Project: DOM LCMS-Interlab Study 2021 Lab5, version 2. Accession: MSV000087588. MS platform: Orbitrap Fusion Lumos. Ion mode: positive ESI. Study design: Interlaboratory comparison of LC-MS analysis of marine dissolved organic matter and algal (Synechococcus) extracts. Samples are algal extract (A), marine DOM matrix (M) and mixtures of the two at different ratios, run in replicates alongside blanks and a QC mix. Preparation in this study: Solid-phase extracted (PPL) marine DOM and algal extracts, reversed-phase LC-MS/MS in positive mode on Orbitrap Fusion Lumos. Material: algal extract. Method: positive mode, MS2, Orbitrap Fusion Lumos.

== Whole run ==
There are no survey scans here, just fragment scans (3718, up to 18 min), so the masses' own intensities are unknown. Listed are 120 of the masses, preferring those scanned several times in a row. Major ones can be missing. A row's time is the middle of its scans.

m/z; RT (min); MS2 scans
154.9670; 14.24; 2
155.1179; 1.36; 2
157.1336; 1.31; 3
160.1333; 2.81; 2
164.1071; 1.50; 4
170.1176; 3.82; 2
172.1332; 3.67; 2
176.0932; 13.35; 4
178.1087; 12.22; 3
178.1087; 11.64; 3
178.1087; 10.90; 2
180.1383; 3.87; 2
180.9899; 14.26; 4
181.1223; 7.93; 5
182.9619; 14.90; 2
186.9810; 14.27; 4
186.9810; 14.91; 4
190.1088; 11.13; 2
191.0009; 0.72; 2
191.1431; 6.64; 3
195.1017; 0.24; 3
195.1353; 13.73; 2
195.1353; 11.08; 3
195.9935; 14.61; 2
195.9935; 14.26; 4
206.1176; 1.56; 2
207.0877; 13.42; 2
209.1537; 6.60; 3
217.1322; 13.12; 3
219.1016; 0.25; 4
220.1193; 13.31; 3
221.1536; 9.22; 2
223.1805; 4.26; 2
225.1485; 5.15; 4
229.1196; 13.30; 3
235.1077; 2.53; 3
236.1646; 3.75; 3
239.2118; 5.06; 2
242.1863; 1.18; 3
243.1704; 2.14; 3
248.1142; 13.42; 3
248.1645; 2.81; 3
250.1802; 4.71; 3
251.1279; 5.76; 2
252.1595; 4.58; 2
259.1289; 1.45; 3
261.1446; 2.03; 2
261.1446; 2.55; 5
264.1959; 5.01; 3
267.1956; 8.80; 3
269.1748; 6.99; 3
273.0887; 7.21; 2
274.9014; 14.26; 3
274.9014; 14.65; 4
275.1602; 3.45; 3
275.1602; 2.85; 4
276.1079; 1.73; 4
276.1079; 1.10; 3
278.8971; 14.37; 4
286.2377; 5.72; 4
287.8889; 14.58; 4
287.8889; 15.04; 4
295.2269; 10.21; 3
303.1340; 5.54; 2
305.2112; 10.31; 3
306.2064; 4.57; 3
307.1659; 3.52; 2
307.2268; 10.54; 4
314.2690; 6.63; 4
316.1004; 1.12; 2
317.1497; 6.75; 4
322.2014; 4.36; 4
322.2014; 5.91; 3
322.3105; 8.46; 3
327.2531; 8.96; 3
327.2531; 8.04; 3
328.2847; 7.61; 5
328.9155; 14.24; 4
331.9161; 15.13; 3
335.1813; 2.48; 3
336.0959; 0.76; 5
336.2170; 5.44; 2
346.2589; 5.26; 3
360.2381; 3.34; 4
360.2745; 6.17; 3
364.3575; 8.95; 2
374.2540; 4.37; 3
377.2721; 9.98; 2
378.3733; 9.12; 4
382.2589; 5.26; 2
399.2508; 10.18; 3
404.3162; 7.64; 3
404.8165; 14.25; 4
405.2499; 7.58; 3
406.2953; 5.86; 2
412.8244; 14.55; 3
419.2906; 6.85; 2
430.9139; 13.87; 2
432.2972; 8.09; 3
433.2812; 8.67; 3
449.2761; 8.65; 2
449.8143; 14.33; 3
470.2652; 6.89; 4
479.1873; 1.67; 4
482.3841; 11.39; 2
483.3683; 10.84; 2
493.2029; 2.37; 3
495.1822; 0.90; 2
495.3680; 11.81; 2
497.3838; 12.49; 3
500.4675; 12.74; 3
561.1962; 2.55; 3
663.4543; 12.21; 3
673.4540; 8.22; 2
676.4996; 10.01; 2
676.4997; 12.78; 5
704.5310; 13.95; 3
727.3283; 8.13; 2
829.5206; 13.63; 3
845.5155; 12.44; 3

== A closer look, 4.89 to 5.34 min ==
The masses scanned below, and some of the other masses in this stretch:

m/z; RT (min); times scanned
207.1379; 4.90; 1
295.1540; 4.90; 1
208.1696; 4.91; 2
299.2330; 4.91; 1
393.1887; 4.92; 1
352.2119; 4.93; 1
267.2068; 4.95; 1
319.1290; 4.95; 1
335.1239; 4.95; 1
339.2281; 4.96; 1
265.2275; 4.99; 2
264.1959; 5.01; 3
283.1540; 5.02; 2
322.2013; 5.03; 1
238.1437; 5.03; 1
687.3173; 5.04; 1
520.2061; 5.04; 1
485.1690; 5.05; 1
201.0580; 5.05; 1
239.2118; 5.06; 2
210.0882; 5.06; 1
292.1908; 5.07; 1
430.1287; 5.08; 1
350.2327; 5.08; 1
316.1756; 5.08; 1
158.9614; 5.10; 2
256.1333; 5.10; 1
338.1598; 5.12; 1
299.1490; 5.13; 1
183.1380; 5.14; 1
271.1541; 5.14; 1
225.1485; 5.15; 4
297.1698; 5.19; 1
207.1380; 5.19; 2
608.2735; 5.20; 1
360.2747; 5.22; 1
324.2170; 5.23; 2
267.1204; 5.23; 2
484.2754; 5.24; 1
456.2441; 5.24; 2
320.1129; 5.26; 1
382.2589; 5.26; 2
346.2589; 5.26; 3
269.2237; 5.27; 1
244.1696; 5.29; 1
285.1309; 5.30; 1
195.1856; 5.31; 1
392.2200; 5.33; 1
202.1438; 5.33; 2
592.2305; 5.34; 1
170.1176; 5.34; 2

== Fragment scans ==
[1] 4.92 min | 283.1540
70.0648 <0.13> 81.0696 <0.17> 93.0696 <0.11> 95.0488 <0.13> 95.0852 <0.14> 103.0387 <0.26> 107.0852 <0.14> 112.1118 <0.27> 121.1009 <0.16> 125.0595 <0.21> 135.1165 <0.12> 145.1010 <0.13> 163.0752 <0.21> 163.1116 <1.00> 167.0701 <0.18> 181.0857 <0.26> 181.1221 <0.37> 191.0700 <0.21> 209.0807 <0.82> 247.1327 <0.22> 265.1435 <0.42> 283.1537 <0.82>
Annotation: Formula only (level 4): C15H22O5, [M+H]+.
Peak assignments:
81.0696: C6H9+
93.0696: C7H9+ (C8H14O5 lost)
95.0488: C6H7O+ (C9H16O4 lost)
95.0852: C7H11+ (C8H12O5 lost)
103.0387: C4H7O3+ (C11H16O2 lost)
107.0852: C8H11+ (C7H12O5 lost)
121.1009: C9H13+ (C6H10O5 lost)
125.0595: C7H9O2+ (C8H14O3 lost)
135.1165: C10H15+ (C5H8O5 lost)
145.1010: C11H13+ (C4H10O5 lost)
163.0752: C10H11O2+ (C5H12O3 lost)
163.1116: C11H15O+ (C4H8O4 lost)
167.0701: C9H11O3+ (C6H12O2 lost)
181.0857: C10H13O3+ (C5H10O2 lost)
181.1221: C11H17O2+ (C4H6O3 lost)
209.0807: C11H13O4+ (C4H10O lost)
247.1327: C15H19O3+ (2 H2O lost)
265.1435: C15H21O4+ (H2O lost)
283.1537: C15H23O5+ precursor

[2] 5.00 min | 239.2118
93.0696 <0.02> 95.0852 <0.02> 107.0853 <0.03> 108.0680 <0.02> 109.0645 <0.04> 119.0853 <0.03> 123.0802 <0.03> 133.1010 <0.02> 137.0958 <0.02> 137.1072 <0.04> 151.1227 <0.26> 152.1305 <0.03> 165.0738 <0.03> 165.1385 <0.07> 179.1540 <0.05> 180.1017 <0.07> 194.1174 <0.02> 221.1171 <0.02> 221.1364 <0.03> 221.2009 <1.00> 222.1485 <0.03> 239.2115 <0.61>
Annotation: C14H27N2O+; most likely C14H26N2O as [M+H]+. No structure assigned.
Peak assignments:
151.1227: C9H15N2+ (C5H12O lost)
165.1385: C10H17N2+ (C4H10O lost)
179.1540: C11H19N2+ (C3H8O lost)
221.2009: C14H25N2+ (H2O lost)
239.2115: C14H27N2O+ precursor

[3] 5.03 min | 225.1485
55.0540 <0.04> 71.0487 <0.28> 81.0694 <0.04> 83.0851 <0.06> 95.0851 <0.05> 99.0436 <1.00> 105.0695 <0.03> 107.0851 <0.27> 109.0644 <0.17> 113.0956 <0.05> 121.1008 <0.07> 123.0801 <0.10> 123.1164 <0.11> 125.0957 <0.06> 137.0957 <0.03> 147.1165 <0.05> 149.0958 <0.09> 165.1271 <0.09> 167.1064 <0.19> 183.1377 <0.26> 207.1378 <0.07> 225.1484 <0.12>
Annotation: Composition C13H21O3+; not identified further.
Peak assignments:
55.0540: C4H7+ (C9H14O3 lost)
71.0487: C4H7O+ (C9H14O2 lost)
83.0851: C6H11+ (C7H10O3 lost)
95.0851: C7H11+ (C6H10O3 lost)
99.0436: C5H7O2+ (C8H14O lost)
107.0851: C8H11+ (C5H10O3 lost)
109.0644: C7H9O+ (C6H12O2 lost)
113.0956: C7H13O+ (C6H8O2 lost)
121.1008: C9H13+ (C4H8O3 lost)
123.0801: C8H11O+ (C5H10O2 lost)
123.1164: C9H15+ (C4H6O3 lost)
125.0957: C8H13O+ (C5H8O2 lost)
147.1165: C11H15+ (C2H6O3 lost)
149.0958: C10H13O+ (C3H8O2 lost)
165.1271: C11H17O+ (C2H4O2 lost)
167.1064: C10H15O2+ (C3H6O lost)
183.1377: C11H19O2+ (C2H2O lost)
207.1378: C13H19O2+ (H2O lost)
225.1484: C13H21O3+ precursor

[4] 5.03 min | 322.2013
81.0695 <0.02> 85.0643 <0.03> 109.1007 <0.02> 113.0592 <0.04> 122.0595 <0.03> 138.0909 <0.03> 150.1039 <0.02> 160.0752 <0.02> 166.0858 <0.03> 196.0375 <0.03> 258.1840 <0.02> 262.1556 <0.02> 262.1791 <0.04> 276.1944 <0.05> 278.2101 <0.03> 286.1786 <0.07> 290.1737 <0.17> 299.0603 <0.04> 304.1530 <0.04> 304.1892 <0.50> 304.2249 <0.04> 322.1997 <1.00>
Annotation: Composition C18H28NO4+; not identified further.
Peak assignments:
85.0643: C5H9O+
113.0592: C6H9O2+
122.0595: C7H8NO+
138.0909: C8H12NO+ (C10H16O3 lost)
160.0752: C10H10NO+ (C8H18O3 lost)
166.0858: C9H12NO2+ (C9H16O2 lost)
262.1791: C16H24NO2+ (C2H4O2 lost)
276.1944: C17H26NO2+ (CH2O2 lost)
278.2101: C17H28NO2+ (CO2 lost)
286.1786: C18H24NO2+ (2 H2O lost)
290.1737: C17H24NO3+ (CH4O lost)
304.1892: C18H26NO3+ (H2O lost)
322.1997: C18H28NO4+ precursor

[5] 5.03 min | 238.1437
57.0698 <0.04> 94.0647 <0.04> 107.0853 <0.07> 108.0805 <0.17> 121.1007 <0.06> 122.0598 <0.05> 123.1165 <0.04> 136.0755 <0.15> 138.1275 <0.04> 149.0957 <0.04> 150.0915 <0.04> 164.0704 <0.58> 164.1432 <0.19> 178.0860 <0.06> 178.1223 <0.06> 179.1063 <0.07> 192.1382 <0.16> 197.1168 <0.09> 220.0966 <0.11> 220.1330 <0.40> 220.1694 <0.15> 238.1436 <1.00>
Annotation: Composition C13H20NO3+; not identified further.
Peak assignments:
57.0698: C4H9+ (C9H11NO3 lost)
94.0647: C6H8N+ (C7H12O3 lost)
107.0853: C8H11+ (C5H9NO3 lost)
108.0805: C7H10N+ (C6H10O3 lost)
121.1007: C9H13+ (C4H7NO3 lost)
122.0598: C7H8NO+ (C6H12O2 lost)
123.1165: C9H15+ (C4H5NO3 lost)
136.0755: C8H10NO+ (C5H10O2 lost)
138.1275: C9H16N+ (C4H4O3 lost)
149.0957: C10H13O+ (C3H7NO2 lost)
150.0915: C9H12NO+ (C4H8O2 lost)
164.0704: C9H10NO2+ (C4H10O lost)
164.1432: C11H18N+ (C2H2O3 lost)
178.0860: C10H12NO2+ (C3H8O lost)
178.1223: C11H16NO+ (C2H4O2 lost)
179.1063: C11H15O2+ (C2H5NO lost)
192.1382: C12H18NO+ (CH2O2 lost)
197.1168: C11H17O3+ (C2H3N lost)
220.1330: C13H18NO2+ (H2O lost)
238.1436: C13H20NO3+ precursor

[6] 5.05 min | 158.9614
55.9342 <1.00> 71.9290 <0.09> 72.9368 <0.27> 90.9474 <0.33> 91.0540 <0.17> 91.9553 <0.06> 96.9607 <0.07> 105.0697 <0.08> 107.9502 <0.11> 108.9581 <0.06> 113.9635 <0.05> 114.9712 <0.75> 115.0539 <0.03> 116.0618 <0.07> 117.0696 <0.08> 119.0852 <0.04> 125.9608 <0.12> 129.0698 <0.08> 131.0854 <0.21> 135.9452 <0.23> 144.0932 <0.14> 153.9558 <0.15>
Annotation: Likely salt cluster ion.

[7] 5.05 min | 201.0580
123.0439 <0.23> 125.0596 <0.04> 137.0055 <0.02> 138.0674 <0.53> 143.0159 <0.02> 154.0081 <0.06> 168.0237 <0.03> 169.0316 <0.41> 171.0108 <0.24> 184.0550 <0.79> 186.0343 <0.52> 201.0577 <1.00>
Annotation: C9H13O3S+; most likely C9H12O3S as [M+H]+. No structure assigned.
Structure candidates for C9H12O3S [M+H]+, most likely first:
1,4-dimethoxy-2-methylsulfinylbenzene, COc1ccc(OC)c(S(C)=O)c1 (0.06)
1,2-dimethoxy-4-methylsulfinylbenzene, COc1ccc(S(C)=O)cc1OC (0.06)
something else (0.88)
Peak assignments:
123.0439: C7H7O2+ (C2H6OS lost)
125.0596: C7H9O2+ (C2H4OS lost)
138.0674: C8H10O2+•
169.0316: C8H9O2S+ (CH4O lost)
171.0108: C7H7O3S+ (C2H6 lost)
184.0550: C9H12O2S+•
186.0343: C8H10O3S+•
201.0577: C9H13O3S+ precursor

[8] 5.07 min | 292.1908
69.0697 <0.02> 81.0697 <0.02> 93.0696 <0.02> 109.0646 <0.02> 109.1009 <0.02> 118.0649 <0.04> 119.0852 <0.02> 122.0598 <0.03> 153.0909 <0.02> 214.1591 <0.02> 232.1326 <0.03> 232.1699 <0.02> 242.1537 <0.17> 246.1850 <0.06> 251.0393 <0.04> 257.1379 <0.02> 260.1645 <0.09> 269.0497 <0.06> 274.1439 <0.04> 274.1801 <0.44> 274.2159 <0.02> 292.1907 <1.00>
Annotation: Composition C17H26NO3+; not identified further.
Structure candidates for C17H25NO3 [M+H]+, most likely first:
Annopodine, COC(=O)C1=C2CC3CN4CCCC(C(O)C1)C24CC3C (0.19)
Lyconnotine, COC(=O)C(C)CC12C3=CCC(O)C1CCCN2CC=C3 (0.07)
something else (0.74)
Peak assignments:
69.0697: C5H9+
81.0697: C6H9+
93.0696: C7H9+ (C10H17NO3 lost)
109.0646: C7H9O+ (C10H17NO2 lost)
109.1009: C8H13+ (C9H13NO3 lost)
118.0649: C8H8N+ (C9H18O3 lost)
119.0852: C9H11+ (C8H15NO3 lost)
122.0598: C7H8NO+ (C10H18O2 lost)
153.0909: C9H13O2+ (C8H13NO lost)
214.1591: C15H20N+ (C2H6O3 lost)
232.1326: C14H18NO2+ (C3H8O lost)
232.1699: C15H22NO+ (C2H4O2 lost)
242.1537: C16H20NO+
246.1850: C16H24NO+ (CH2O2 lost)
260.1645: C16H22NO2+ (CH4O lost)
274.1801: C17H24NO2+ (H2O lost)
292.1907: C17H26NO3+ precursor

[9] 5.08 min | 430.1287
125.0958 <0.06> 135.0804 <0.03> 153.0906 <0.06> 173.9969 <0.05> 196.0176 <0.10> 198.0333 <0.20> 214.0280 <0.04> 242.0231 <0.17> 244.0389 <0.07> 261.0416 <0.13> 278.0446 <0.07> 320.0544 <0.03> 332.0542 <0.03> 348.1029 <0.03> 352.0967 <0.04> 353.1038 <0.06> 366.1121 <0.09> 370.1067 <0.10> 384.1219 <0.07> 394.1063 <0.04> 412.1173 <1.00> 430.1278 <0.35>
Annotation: Formula only (level 4): C25H19NO6, [M+H]+.
Peak assignments:
366.1121: C24H16NO3+ (CH2O2 + H2O lost)
370.1067: C23H16NO4+ (C2H4O2 lost)
384.1219: C24H18NO4+ (CH2O2 lost)
394.1063: C25H16NO4+ (2 H2O lost)
412.1173: C25H18NO5+ (H2O lost)
430.1278: C25H20NO6+ precursor

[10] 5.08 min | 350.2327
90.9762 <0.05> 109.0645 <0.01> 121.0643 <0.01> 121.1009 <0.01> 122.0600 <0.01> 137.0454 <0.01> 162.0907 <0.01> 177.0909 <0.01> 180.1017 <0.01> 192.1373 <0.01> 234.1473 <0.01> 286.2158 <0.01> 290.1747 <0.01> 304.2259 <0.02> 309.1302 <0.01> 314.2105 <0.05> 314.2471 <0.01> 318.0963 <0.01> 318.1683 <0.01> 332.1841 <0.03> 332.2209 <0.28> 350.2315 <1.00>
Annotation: C20H32NO4+; most likely C20H31NO4 as [M+H]+. No structure assigned.
Structure candidates for C20H31NO4 [M+H]+, most likely first:
CC12CC3(CCC4C(C)(C(=O)O)CCCC4(C)C3CC1O)CC(=O)N2 (0.10)
something else (0.90)
Peak assignments:
109.0645: C7H9O+
286.2158: C19H28NO+ (CH2O2 + H2O lost)
290.1747: C17H24NO3+ (C3H8O lost)
304.2259: C19H30NO2+ (CH2O2 lost)
314.2105: C20H28NO2+ (2 H2O lost)
332.2209: C20H30NO3+ (H2O lost)
350.2315: C20H32NO4+ precursor

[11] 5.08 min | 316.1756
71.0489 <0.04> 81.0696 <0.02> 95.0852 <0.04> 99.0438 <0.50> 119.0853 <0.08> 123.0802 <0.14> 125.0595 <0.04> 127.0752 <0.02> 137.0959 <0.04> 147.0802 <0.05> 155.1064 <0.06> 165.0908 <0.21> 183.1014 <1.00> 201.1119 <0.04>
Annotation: Composition C15H26NO6+; not identified further.
Peak assignments:
99.0438: C5H7O2+
119.0853: C9H11+ (C6H15NO6 lost)
123.0802: C8H11O+ (C7H15NO5 lost)
125.0595: C7H9O2+ (C8H17NO4 lost)
137.0959: C9H13O+ (C6H13NO5 lost)
147.0802: C10H11O+
155.1064: C9H15O2+ (C6H11NO4 lost)
165.0908: C10H13O2+ (C5H13NO4 lost)
183.1014: C10H15O3+ (C5H11NO3 lost)
201.1119: C10H17O4+ (C5H9NO2 lost)

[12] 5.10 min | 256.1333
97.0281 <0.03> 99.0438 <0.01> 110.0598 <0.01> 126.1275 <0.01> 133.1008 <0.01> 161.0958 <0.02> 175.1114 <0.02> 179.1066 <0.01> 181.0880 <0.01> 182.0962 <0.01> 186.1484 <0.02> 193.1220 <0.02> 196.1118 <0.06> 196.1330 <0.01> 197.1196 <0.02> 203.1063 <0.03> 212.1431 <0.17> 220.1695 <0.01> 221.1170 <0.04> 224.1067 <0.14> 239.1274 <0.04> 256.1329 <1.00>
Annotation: Composition C16H18NO2+; not identified further.
Peak assignments:
97.0281: C5H5O2+ (C11H13N lost)
99.0438: C5H7O2+ (C11H11N lost)
110.0598: C6H8NO+ (C10H10O lost)
133.1008: C10H13+ (C6H5NO2 lost)
161.0958: C11H13O+ (C5H5NO lost)
175.1114: C12H15O+ (C4H3NO lost)
179.1066: C11H15O2+ (C5H3N lost)
182.0962: C13H12N+ (C3H6O2 lost)
196.1118: C14H14N+ (C2H4O2 lost)
197.1196: C14H15N+•
203.1063: C13H15O2+ (C3H3N lost)
212.1431: C15H18N+ (CO2 lost)
224.1067: C15H14NO+ (CH4O lost)
256.1329: C16H18NO2+ precursor

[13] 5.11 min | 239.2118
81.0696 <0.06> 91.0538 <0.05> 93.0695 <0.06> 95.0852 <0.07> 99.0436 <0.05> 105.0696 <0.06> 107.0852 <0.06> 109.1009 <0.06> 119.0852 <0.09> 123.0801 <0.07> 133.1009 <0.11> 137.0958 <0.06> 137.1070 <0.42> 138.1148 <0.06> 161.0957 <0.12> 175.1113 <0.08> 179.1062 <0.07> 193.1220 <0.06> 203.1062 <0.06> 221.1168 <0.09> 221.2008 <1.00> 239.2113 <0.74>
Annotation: Best ion formula, uncertain: C14H27N2O+.
Peak assignments:
81.0696: C6H9+ (C8H18N2O lost)
91.0538: C7H7+
93.0695: C7H9+ (C7H18N2O lost)
95.0852: C7H11+ (C7H16N2O lost)
105.0696: C8H9+
107.0852: C8H11+ (C6H16N2O lost)
109.1009: C8H13+ (C6H14N2O lost)
119.0852: C9H11+
123.0801: C8H11O+ (C6H16N2 lost)
137.0958: C9H13O+ (C5H14N2 lost)
137.1070: C8H13N2+ (C6H14O lost)
221.2008: C14H25N2+ (H2O lost)
239.2113: C14H27N2O+ precursor

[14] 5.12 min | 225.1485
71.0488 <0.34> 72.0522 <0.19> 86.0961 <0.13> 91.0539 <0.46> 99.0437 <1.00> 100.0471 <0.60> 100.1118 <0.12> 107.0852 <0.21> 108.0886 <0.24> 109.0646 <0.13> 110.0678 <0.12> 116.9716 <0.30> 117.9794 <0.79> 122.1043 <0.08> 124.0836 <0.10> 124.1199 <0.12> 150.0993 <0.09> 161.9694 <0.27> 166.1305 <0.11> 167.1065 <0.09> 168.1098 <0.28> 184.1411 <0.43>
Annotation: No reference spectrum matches. No formula scored well. Fragments with one fitting formula: 167.1065 C10H15O2+, 109.0646 C7H9O+, 107.0852 C8H11+, 100.1118 C6H14N+, 99.0437 C5H7O2+, 91.0539 C7H7+, 86.0961 C5H12N+, 71.0488 C4H7O+.

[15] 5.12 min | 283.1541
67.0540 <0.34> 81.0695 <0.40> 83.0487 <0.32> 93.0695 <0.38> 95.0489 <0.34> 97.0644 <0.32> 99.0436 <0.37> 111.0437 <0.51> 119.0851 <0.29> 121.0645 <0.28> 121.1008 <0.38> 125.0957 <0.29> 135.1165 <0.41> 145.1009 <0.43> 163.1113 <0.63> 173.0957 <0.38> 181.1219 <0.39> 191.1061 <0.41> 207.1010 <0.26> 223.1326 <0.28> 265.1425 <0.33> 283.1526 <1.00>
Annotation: C15H23O5+; most likely C15H22O5 as [M+H]+. No structure assigned.
Peak assignments:
67.0540: C5H7+
81.0695: C6H9+
83.0487: C5H7O+
93.0695: C7H9+ (C8H14O5 lost)
95.0489: C6H7O+ (C9H16O4 lost)
97.0644: C6H9O+ (C9H14O4 lost)
99.0436: C5H7O2+ (C10H16O3 lost)
111.0437: C6H7O2+ (C9H16O3 lost)
119.0851: C9H11+ (C6H12O5 lost)
121.0645: C8H9O+ (C7H14O4 lost)
121.1008: C9H13+ (C6H10O5 lost)
125.0957: C8H13O+ (C7H10O4 lost)
135.1165: C10H15+ (C5H8O5 lost)
145.1009: C11H13+ (C4H10O5 lost)
163.1113: C11H15O+ (C4H8O4 lost)
173.0957: C12H13O+
181.1219: C11H17O2+ (C4H6O3 lost)
191.1061: C12H15O2+ (C3H8O3 lost)
207.1010: C12H15O3+ (C3H8O2 lost)
223.1326: C13H19O3+ (C2H4O2 lost)
265.1425: C15H21O4+ (H2O lost)
283.1526: C15H23O5+ precursor

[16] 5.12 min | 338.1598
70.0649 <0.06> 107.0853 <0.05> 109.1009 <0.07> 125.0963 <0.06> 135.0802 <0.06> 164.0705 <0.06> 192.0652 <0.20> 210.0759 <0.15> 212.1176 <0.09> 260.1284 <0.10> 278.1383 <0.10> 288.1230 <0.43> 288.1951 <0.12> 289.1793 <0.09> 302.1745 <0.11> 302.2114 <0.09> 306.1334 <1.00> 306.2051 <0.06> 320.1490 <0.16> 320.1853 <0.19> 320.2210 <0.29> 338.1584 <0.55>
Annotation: C17H24NO6+; most likely C17H23NO6 as [M+H]+. No structure assigned.
Peak assignments:
70.0649: C4H8N+
107.0853: C8H11+
109.1009: C8H13+
125.0963: C8H13O+
135.0802: C9H11O+
164.0705: C9H10NO2+ (C8H14O4 lost)
192.0652: C10H10NO3+ (C7H14O3 lost)
210.0759: C10H12NO4+ (C7H12O2 lost)
260.1284: C15H18NO3+ (C2H6O3 lost)
278.1383: C15H20NO4+ (C2H4O2 lost)
288.1230: C16H18NO4+
306.1334: C16H20NO5+ (CH4O lost)
320.1490: C17H22NO5+ (H2O lost)
338.1584: C17H24NO6+ precursor

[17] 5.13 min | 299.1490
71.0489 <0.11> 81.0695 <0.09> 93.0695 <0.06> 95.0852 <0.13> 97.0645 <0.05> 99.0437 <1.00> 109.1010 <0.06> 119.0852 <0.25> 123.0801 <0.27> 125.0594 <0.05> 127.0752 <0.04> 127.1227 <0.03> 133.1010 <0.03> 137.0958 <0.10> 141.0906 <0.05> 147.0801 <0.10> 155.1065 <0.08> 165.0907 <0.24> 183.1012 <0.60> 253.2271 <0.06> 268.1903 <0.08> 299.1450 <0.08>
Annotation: C15H23O6+; most likely C15H22O6 as [M+H]+. No structure assigned.
Peak assignments:
71.0489: C4H7O+
81.0695: C6H9+
93.0695: C7H9+
95.0852: C7H11+
97.0645: C6H9O+
99.0437: C5H7O2+
109.1010: C8H13+ (C7H10O6 lost)
119.0852: C9H11+ (C6H12O6 lost)
123.0801: C8H11O+ (C7H12O5 lost)
125.0594: C7H9O2+ (C8H14O4 lost)
137.0958: C9H13O+ (C6H10O5 lost)
141.0906: C8H13O2+ (C7H10O4 lost)
147.0801: C10H11O+ (C5H12O5 lost)
155.1065: C9H15O2+ (C6H8O4 lost)
165.0907: C10H13O2+ (C5H10O4 lost)
183.1012: C10H15O3+ (C5H8O3 lost)
299.1450: C15H23O6+ precursor

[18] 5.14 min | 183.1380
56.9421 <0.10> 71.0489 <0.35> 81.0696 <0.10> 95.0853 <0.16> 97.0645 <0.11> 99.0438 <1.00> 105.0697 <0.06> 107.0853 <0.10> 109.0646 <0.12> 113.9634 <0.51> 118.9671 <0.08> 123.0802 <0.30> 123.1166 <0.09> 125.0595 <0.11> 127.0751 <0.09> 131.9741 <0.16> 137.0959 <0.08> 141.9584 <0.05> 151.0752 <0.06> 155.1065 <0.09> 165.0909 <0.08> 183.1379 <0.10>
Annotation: Composition C11H19O2+; not identified further. May be an in-source fragment.
Peak assignments:
71.0489: C4H7O+ (C7H12O lost)
81.0696: C6H9+ (C5H10O2 lost)
95.0853: C7H11+ (C4H8O2 lost)
97.0645: C6H9O+ (C5H10O lost)
99.0438: C5H7O2+ (C6H12 lost)
105.0697: C8H9+
107.0853: C8H11+ (C3H8O2 lost)
109.0646: C7H9O+ (C4H10O lost)
123.0802: C8H11O+ (C3H8O lost)
123.1166: C9H15+ (C2H4O2 lost)
125.0595: C7H9O2+ (C4H10 lost)
127.0751: C7H11O2+ (C4H8 lost)
137.0959: C9H13O+ (C2H6O lost)
155.1065: C9H15O2+ (C2H4 lost)
183.1379: C11H19O2+ precursor

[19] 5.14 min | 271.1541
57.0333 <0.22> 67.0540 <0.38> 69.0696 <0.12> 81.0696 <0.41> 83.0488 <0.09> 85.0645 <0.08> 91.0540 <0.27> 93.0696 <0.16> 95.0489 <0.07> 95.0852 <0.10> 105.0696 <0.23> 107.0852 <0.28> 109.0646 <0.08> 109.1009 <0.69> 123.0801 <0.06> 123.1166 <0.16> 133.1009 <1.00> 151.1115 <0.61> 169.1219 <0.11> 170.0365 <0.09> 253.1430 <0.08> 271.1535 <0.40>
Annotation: Composition C14H23O5+; not identified further.
Peak assignments:
57.0333: C3H5O+
67.0540: C5H7+
69.0696: C5H9+
81.0696: C6H9+ (C8H14O5 lost)
83.0488: C5H7O+ (C9H16O4 lost)
85.0645: C5H9O+ (C9H14O4 lost)
91.0540: C7H7+ (C7H16O5 lost)
93.0696: C7H9+ (C7H14O5 lost)
95.0489: C6H7O+ (C8H16O4 lost)
95.0852: C7H11+ (C7H12O5 lost)
105.0696: C8H9+ (C6H14O5 lost)
107.0852: C8H11+ (C6H12O5 lost)
109.0646: C7H9O+ (C7H14O4 lost)
109.1009: C8H13+ (C6H10O5 lost)
123.0801: C8H11O+ (C6H12O4 lost)
123.1166: C9H15+ (C5H8O5 lost)
133.1009: C10H13+ (C4H10O5 lost)
151.1115: C10H15O+ (C4H8O4 lost)
169.1219: C10H17O2+ (C4H6O3 lost)
253.1430: C14H21O4+ (H2O lost)
271.1535: C14H23O5+ precursor

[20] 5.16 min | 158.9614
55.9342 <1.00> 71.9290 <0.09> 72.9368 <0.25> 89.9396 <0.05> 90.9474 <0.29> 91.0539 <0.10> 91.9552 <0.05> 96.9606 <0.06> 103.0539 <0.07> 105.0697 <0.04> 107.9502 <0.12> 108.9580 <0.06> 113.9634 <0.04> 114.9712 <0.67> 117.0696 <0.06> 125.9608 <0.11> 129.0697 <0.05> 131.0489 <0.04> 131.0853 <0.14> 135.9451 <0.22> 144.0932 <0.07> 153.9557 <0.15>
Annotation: Likely salt cluster ion.

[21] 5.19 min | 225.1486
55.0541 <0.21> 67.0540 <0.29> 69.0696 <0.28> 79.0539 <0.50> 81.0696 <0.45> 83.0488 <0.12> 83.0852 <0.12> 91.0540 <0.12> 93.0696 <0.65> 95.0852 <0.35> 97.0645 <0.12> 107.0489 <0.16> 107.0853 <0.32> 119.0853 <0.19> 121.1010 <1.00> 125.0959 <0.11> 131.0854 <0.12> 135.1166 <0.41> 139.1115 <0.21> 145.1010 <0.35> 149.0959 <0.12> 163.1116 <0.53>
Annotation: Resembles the [M+H-H2O]+ spectrum of FA 18:3;O2 (m/z 293.2111); the precursor differs by -C5H8. Ion formula C13H21O3+. Treat the relationship as a lead only.
Peak assignments:
55.0541: C4H7+ (C9H14O3 lost)
67.0540: C5H7+ (C8H14O3 lost)
69.0696: C5H9+ (C8H12O3 lost)
79.0539: C6H7+ (C7H14O3 lost)
81.0696: C6H9+ (C7H12O3 lost)
83.0488: C5H7O+ (C8H14O2 lost)
83.0852: C6H11+ (C7H10O3 lost)
91.0540: C7H7+ (C6H14O3 lost)
93.0696: C7H9+ (C6H12O3 lost)
95.0852: C7H11+ (C6H10O3 lost)
97.0645: C6H9O+ (C7H12O2 lost)
107.0489: C7H7O+ (C6H14O2 lost)
107.0853: C8H11+ (C5H10O3 lost)
119.0853: C9H11+ (C4H10O3 lost)
121.1010: C9H13+ (C4H8O3 lost)
125.0959: C8H13O+ (C5H8O2 lost)
131.0854: C10H11+
135.1166: C10H15+ (C3H6O3 lost)
145.1010: C11H13+
149.0959: C10H13O+ (C3H8O2 lost)
163.1116: C11H15O+ (C2H6O2 lost)

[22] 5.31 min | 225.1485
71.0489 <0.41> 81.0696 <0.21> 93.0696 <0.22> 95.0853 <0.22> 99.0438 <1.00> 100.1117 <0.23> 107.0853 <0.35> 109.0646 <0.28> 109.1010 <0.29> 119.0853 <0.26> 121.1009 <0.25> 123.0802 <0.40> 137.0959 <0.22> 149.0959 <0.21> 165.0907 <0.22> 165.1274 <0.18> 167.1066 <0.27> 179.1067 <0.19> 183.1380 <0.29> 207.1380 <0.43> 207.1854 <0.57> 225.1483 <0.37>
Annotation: Composition C13H21O3+; not identified further.
Peak assignments:
71.0489: C4H7O+ (C9H14O2 lost)
81.0696: C6H9+ (C7H12O3 lost)
93.0696: C7H9+ (C6H12O3 lost)
95.0853: C7H11+ (C6H10O3 lost)
99.0438: C5H7O2+ (C8H14O lost)
107.0853: C8H11+ (C5H10O3 lost)
109.0646: C7H9O+ (C6H12O2 lost)
109.1010: C8H13+ (C5H8O3 lost)
119.0853: C9H11+ (C4H10O3 lost)
121.1009: C9H13+ (C4H8O3 lost)
123.0802: C8H11O+ (C5H10O2 lost)
137.0959: C9H13O+ (C4H8O2 lost)
149.0959: C10H13O+ (C3H8O2 lost)
165.0907: C10H13O2+ (C3H8O lost)
165.1274: C11H17O+ (C2H4O2 lost)
167.1066: C10H15O2+ (C3H6O lost)
179.1067: C11H15O2+ (C2H6O lost)
183.1380: C11H19O2+ (C2H2O lost)
207.1380: C13H19O2+ (H2O lost)
225.1483: C13H21O3+ precursor

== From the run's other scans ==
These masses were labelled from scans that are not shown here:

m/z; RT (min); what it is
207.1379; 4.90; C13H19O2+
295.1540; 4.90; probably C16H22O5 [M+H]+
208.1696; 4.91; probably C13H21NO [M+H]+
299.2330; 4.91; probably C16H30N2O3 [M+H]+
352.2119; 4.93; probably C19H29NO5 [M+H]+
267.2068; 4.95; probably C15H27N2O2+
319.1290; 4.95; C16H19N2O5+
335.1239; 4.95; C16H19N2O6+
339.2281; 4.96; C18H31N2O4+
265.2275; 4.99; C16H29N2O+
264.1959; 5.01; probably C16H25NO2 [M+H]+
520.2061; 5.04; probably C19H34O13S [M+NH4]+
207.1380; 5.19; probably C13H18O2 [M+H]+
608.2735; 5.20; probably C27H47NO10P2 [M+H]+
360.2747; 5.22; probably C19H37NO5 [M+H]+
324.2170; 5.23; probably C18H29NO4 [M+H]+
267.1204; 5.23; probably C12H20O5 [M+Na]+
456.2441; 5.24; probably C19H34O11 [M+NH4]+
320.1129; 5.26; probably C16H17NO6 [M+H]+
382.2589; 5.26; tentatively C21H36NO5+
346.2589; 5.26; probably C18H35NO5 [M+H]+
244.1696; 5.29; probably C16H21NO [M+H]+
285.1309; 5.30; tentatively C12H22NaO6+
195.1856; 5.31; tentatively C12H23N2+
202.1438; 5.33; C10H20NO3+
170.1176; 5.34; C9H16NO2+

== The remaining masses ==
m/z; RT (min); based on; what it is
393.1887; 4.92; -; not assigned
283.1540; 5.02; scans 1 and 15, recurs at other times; probably C15H22O5 [M+H]+ (perhaps background, or a peak's tail)
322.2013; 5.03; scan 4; C18H28NO4+
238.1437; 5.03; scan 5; C13H20NO3+
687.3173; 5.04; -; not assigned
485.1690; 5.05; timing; probably [M+H-H2O]+ of the molecule that gives 520.2061 (C19H34O13S)
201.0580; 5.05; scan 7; probably C9H12O3S [M+H]+
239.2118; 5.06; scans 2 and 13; probably C14H26N2O [M+H]+
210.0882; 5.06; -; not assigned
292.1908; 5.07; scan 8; C17H26NO3+
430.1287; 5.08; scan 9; probably C25H19NO6 [M+H]+
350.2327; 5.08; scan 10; probably C20H31NO4 [M+H]+
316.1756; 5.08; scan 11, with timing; probably [M+NH4]+ of the molecule that gives 299.1490 (C15H22O6)
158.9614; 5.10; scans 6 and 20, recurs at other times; probably a salt cluster ion (perhaps background, or a peak's tail)
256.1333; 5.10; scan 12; C16H18NO2+
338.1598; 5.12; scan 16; probably C17H23NO6 [M+H]+
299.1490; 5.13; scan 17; probably C15H22O6 [M+H]+
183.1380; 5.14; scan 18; probably C11H19O2+
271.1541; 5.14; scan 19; C14H23O5+
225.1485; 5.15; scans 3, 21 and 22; C13H21O3+
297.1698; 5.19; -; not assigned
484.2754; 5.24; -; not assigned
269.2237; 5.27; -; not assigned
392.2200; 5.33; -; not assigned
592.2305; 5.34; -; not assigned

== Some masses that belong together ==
- At 5.04 min, 2 masses probably come from one molecule, C19H34O13S: 520.2061 [M+NH4]+ and 485.1690 [M+H-H2O]+.
- At 5.13 min, 2 masses probably come from one molecule, C15H22O6: 299.1490 [M+H]+ and 316.1756 [M+NH4]+.